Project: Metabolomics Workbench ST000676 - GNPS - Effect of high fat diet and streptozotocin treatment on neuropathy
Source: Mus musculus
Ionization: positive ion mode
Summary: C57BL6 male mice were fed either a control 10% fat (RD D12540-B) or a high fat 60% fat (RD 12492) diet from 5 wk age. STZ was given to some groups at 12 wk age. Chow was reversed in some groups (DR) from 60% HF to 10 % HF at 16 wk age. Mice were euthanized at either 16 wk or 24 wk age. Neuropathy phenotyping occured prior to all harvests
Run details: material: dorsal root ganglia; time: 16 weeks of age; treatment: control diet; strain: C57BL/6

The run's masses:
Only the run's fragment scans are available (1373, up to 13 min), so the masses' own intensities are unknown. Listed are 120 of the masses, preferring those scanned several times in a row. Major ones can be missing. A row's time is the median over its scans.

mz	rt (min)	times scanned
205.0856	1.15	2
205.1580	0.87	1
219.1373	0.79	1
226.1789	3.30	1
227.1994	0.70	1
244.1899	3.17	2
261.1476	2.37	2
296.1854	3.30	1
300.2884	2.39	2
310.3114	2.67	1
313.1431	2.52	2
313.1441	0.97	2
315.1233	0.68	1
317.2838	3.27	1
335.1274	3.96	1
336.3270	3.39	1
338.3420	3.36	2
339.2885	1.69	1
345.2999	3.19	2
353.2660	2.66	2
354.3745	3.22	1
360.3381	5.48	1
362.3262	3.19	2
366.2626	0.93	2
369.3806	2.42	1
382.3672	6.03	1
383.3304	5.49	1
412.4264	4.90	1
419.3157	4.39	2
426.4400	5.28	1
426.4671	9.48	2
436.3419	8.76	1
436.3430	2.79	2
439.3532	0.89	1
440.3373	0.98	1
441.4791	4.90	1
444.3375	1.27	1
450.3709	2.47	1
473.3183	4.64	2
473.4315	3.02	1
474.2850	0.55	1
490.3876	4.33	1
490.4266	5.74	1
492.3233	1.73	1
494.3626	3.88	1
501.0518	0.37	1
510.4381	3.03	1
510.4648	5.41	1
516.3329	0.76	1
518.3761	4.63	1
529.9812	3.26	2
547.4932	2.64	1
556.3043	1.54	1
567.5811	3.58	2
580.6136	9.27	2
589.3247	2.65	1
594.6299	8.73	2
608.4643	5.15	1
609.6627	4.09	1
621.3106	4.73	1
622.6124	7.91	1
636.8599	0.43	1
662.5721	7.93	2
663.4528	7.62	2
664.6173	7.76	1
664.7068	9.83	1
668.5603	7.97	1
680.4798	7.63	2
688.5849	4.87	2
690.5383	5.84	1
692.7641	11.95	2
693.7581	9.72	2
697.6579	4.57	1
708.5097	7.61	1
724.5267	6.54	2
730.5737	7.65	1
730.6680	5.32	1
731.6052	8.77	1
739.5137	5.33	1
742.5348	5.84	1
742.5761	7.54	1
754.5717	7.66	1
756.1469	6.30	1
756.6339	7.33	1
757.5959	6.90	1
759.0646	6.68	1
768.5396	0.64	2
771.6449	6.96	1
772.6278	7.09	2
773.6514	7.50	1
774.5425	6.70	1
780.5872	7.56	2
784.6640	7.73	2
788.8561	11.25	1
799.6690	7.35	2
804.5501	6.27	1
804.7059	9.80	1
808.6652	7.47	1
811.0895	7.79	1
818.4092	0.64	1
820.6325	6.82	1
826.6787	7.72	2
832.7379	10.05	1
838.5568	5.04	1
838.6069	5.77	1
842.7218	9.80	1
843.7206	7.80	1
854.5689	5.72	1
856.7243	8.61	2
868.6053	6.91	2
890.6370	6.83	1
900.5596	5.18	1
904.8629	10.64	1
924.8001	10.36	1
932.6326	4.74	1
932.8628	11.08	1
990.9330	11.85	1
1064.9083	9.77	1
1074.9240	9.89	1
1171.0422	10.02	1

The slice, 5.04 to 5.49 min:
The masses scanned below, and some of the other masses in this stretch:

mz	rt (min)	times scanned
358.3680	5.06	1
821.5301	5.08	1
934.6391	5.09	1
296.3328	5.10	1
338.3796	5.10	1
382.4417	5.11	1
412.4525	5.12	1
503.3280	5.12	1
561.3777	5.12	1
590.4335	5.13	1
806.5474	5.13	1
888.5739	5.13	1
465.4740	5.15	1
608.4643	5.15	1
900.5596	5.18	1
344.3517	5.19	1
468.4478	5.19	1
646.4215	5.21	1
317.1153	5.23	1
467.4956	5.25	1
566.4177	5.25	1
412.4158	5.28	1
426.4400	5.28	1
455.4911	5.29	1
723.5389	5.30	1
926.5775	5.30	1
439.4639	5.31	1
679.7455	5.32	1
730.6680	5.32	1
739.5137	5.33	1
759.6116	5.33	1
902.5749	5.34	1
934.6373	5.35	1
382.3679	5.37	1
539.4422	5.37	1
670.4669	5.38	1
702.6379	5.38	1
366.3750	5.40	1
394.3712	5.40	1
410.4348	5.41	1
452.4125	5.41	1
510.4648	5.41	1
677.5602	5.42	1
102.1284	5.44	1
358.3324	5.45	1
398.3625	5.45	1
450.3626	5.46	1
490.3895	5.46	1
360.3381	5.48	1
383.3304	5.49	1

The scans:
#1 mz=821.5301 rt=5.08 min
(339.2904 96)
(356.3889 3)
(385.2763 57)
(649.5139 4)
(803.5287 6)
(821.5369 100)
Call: Ion formula probably C46H78O10P+.
Peak formulas, by exact mass: 339.2904 = C21H39O3+ | 821.5369 = C46H78O10P+ precursor

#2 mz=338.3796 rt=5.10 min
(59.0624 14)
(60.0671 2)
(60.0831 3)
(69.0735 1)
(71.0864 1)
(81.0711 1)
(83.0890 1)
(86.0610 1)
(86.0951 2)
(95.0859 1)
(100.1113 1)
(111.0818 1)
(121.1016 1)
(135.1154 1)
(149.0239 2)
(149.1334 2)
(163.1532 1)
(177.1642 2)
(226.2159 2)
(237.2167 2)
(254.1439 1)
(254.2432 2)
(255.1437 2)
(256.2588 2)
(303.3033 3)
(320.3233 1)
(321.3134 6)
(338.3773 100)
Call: Low-mass fragments fit 121.1016 C9H13+, 100.1113 C6H14N+, 95.0859 C7H11+, 71.0864 C5H11+. Formula: undetermined. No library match.

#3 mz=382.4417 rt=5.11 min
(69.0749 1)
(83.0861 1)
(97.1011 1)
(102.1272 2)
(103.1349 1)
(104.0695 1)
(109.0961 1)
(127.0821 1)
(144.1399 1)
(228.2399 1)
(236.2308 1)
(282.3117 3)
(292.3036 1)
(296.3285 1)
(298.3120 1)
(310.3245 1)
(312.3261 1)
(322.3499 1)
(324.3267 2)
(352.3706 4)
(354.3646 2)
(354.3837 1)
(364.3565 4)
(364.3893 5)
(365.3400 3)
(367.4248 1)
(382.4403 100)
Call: Low-mass fragments fit 102.1272 C6H16N+, 97.1011 C7H13+, 83.0861 C6H11+. Formula: undetermined. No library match.

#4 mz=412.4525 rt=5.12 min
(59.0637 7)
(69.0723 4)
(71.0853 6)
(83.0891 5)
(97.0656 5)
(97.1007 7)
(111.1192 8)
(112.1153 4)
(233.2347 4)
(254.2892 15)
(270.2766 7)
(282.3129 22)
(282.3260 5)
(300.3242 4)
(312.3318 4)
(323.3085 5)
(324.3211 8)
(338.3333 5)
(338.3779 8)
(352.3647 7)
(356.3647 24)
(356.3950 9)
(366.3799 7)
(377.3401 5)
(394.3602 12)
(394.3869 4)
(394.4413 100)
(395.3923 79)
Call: Precursor loses H2O to 394.4413. Low-mass fragments fit 97.1007 C7H13+, 97.0656 C6H9O+, 71.0853 C5H11+. Formula: undetermined. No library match.

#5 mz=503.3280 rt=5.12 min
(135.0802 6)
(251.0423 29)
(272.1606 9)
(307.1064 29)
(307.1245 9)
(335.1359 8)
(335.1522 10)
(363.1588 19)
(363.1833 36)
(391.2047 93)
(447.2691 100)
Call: Composition C30H48O4P+; not identified further. A better scan would help confirm this.

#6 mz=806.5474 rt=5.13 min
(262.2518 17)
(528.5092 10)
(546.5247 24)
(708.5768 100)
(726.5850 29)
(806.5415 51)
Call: Tentatively the lipid SHexCer 36:2;O2 (C42H79NO11S, [M+H]+). Estimated probability 0.53.
Peak formulas, by exact mass: 262.2518 = C18H32N+ | 546.5247 = C36H68NO2+ | 708.5768 = C42H78NO7+ (loss of H2O4S) | 726.5850 = C42H80NO8+ (loss of SO3) | 806.5415 = C42H80NO11S+ precursor

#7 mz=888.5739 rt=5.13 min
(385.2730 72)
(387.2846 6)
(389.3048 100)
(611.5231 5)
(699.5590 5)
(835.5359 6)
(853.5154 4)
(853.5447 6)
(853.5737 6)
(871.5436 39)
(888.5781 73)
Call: Ion formula probably C50H83NO10P+.
Peak formulas, by exact mass: 389.3048 = C25H41O3+ | 611.5231 = C37H71O6+ | 888.5781 = C50H83NO10P+ precursor

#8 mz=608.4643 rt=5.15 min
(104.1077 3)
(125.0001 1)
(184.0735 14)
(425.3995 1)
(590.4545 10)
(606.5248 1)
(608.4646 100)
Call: Level 3: LPC 24:0 | C32H66NO7P | [M+H]+.
Peak formulas, by exact mass: 104.1077 = C5H14NO+ | 184.0735 = C5H15NO4P+ | 425.3995 = C27H53O3+ (loss of C5H14NO4P) | 590.4545 = C32H65NO6P+ (loss of H2O) | 608.4646 = C32H67NO7P+ precursor

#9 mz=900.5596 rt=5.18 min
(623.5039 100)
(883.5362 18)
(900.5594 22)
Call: Likely formula C47H79O13P ([M+NH4]+, ion C47H83NO13P+). Estimated probability 0.90. Likely class: Glycerophospholipids.
Peak formulas, by exact mass: 883.5362 = C47H80O13P+ (loss of NH3) | 900.5594 = C47H83NO13P+ precursor

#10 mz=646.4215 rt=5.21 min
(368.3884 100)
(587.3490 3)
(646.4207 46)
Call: Comes out with scan 8, and together they fit one molecule, C32H66NO7P, as [M+H]+ there and [M+K]+ here. Tentatively the lipid LPC 24:0 (C32H66NO7P, [M+K]+). Another ion of the same compound would help confirm this. Estimated probability 0.67.
Peak formulas, by exact mass: 368.3884 = C24H50NO+ | 646.4207 = C32H66KNO7P+ precursor

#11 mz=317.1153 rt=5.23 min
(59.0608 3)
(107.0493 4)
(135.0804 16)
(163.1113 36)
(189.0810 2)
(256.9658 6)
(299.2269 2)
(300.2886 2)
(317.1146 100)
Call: Low-mass fragments fit 107.0493 C7H7O+, 59.0608 C2H7N2+. Tentative formulas, best first: C16H18ClN4O+, score 0.12. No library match.

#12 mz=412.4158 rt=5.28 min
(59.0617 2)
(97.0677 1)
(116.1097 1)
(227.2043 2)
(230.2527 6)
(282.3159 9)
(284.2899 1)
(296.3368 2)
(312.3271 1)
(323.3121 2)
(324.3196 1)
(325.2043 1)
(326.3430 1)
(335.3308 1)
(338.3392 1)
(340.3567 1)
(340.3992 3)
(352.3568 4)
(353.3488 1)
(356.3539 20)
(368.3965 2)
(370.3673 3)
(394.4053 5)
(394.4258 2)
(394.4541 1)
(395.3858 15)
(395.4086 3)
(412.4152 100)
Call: Ion formula probably C26H54NO2+. Estimated probability 0.59.
Peak formulas, by exact mass: 282.3159 = C19H40N+ (loss of C7H14O2) | 312.3271 = C20H42NO+ (loss of C6H12O) | 326.3430 = C21H44NO+ (loss of C5H10O) | 335.3308 = C23H43O+ | 340.3567 = C22H46NO+ (loss of C4H8O) | 352.3568 = C23H46NO+ (loss of C3H8O) | 356.3539 = C22H46NO2+ (loss of C4H8) | 370.3673 = C23H48NO2+ (loss of C3H6) | 394.4053 = C26H52NO+ (loss of H2O) | 412.4152 = C26H54NO2+ precursor

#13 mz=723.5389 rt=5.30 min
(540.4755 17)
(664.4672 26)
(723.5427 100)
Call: Tentatively the lipid SM 34:2;O2 (C39H77N2O6P, [M+Na]+). Estimated probability 0.56.
Peak formulas, by exact mass: 664.4672 = C36H68NNaO6P+ (loss of C3H9N) | 723.5427 = C39H77N2NaO6P+ precursor

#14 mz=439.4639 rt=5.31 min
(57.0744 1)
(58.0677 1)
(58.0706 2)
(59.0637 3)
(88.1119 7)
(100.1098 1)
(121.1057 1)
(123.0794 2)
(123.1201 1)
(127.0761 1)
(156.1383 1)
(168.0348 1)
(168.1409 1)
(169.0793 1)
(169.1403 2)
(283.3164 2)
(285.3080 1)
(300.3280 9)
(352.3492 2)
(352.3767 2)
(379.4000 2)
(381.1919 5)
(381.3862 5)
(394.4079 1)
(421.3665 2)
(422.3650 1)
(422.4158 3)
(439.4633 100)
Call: Ion formula probably C28H59N2O+. A better scan would help confirm this.

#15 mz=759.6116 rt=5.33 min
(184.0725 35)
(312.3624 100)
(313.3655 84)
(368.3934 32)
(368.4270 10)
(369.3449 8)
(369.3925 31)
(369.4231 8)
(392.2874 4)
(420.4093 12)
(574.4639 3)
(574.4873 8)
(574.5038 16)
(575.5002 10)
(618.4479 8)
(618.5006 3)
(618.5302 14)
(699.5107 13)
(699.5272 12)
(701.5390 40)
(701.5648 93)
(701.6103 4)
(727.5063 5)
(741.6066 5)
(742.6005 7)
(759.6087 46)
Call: Ion formula probably C44H85N2NaO4P+. A better scan would help confirm this. Estimated probability 0.71.
Peak formulas, by exact mass: 312.3624 = C21H46N+ | 368.4270 = C25H54N+ | 701.5390 = C40H75N2NaO4P+ (loss of C4H10) | 701.5648 = C42H79NaO4P+ (loss of C2H6N2) | 741.6066 = C44H83N2NaO3P+ (loss of H2O) | 759.6087 = C44H85N2NaO4P+ precursor

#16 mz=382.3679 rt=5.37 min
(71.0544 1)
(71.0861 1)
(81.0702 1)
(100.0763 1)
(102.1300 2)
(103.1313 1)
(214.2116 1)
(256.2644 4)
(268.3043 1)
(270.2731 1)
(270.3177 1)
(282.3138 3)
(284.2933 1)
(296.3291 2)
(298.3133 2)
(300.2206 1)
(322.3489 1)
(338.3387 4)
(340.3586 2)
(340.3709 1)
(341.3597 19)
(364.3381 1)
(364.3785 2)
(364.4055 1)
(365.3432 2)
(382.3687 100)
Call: Ion formula probably C24H48NO2+. A better scan would help confirm this.

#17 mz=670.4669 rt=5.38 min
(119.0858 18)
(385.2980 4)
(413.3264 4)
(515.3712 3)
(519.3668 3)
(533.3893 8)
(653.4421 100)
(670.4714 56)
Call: Likely formula C40H60O7 ([M+NH4]+, ion C40H64NO7+). Estimated probability 0.79.
Peak formulas, by exact mass: 119.0858 = C9H11+ | 413.3264 = C24H45O5+ | 653.4421 = C40H61O7+ (loss of NH3) | 670.4714 = C40H64NO7+ precursor

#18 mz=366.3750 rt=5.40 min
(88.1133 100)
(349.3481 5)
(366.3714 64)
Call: Ion formula probably C24H48NO+. A better scan would help confirm this.

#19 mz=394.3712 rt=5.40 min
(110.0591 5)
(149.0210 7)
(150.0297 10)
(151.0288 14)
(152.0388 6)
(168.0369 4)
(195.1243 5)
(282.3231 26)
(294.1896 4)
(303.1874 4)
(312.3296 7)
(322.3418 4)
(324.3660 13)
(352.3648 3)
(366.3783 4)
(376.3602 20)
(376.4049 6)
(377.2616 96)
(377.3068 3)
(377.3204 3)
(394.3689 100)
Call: Precursor loses H2O to 376.3602. Low-mass fragments fit 150.0297 C6H4N3O2+. Formula: undetermined. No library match.

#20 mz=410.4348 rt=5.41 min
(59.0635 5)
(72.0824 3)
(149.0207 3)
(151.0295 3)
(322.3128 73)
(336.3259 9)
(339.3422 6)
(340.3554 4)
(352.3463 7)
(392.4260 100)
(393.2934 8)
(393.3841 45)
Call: Composition C27H56NO+; not identified further. A better scan would help confirm this.

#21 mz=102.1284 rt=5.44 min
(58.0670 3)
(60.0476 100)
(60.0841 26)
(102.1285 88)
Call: Ion formula probably C6H16N+.

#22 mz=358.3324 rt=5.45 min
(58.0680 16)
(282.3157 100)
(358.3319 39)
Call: Ion formula probably C21H44NO3+. Estimated probability 0.69.
Peak formulas, by exact mass: 282.3157 = C19H40N+ (loss of C2H4O3) | 358.3319 = C21H44NO3+ precursor

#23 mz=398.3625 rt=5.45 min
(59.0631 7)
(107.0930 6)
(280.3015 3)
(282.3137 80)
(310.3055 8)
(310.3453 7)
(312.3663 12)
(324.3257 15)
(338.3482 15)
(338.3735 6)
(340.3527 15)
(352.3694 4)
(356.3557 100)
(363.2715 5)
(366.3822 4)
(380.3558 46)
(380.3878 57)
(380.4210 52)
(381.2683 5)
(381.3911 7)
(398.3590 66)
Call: Composition C24H48NO3+; not identified further. A better scan would help confirm this.

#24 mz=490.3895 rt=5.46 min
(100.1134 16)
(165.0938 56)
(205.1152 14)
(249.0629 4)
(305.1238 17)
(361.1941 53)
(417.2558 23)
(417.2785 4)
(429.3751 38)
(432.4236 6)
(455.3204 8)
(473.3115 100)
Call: Ion formula probably C30H52NO4+. A better scan would help confirm this.

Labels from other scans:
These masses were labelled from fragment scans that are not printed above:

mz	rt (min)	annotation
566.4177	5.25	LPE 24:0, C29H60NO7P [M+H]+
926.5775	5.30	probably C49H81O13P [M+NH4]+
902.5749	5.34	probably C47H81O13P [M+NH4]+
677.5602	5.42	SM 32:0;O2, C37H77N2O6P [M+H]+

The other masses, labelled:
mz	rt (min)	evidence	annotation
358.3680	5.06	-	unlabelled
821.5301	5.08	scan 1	tentatively C46H78O10P+
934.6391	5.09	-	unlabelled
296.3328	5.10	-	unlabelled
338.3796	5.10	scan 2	unlabelled
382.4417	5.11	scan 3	unlabelled
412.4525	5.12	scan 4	unlabelled
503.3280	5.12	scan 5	probably C30H48O4P+
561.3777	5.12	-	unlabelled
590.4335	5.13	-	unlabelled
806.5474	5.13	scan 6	tentatively SHexCer 36:2;O2, C42H79NO11S [M+H]+
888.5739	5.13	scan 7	tentatively C50H83NO10P+
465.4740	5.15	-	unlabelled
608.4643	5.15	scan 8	LPC 24:0, C32H66NO7P [M+H]+
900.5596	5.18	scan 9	probably C47H79O13P [M+NH4]+
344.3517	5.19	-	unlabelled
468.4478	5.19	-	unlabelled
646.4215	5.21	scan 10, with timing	probably [M+K]+ of the molecule that gives 608.4643 (LPC 24:0)
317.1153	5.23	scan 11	unlabelled
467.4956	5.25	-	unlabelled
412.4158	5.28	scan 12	tentatively C26H54NO2+
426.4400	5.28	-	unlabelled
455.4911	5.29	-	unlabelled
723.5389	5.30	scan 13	tentatively SM 34:2;O2, C39H77N2O6P [M+Na]+
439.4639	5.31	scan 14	tentatively C28H59N2O+
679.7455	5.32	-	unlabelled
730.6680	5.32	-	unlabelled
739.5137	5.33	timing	probably [M+K]+ of the molecule that gives 723.5389 (tentatively SM 34:2;O2)
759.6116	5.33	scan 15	tentatively C44H85N2NaO4P+
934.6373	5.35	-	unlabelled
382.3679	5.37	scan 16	tentatively C24H48NO2+
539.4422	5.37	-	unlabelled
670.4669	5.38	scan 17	probably C40H60O7 [M+NH4]+
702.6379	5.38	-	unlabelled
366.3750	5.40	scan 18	tentatively C24H48NO+
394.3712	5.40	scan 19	unlabelled
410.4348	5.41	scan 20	probably C27H56NO+
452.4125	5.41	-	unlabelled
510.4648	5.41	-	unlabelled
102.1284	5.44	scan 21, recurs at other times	tentatively C6H16N+ (perhaps background, or a peak's tail)
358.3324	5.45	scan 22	tentatively C21H44NO3+
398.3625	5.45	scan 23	probably C24H48NO3+
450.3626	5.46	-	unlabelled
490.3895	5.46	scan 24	tentatively C30H52NO4+
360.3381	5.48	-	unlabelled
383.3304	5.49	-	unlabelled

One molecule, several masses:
- At 5.15 min, 2 masses probably come from one molecule, LPC 24:0 (C32H66NO7P): 608.4643 [M+H]+ and 646.4215 [M+K]+.
- At 5.30 min, 2 masses probably come from one molecule, tentatively SM 34:2;O2 (C39H77N2O6P): 723.5389 [M+Na]+ and 739.5137 [M+K]+.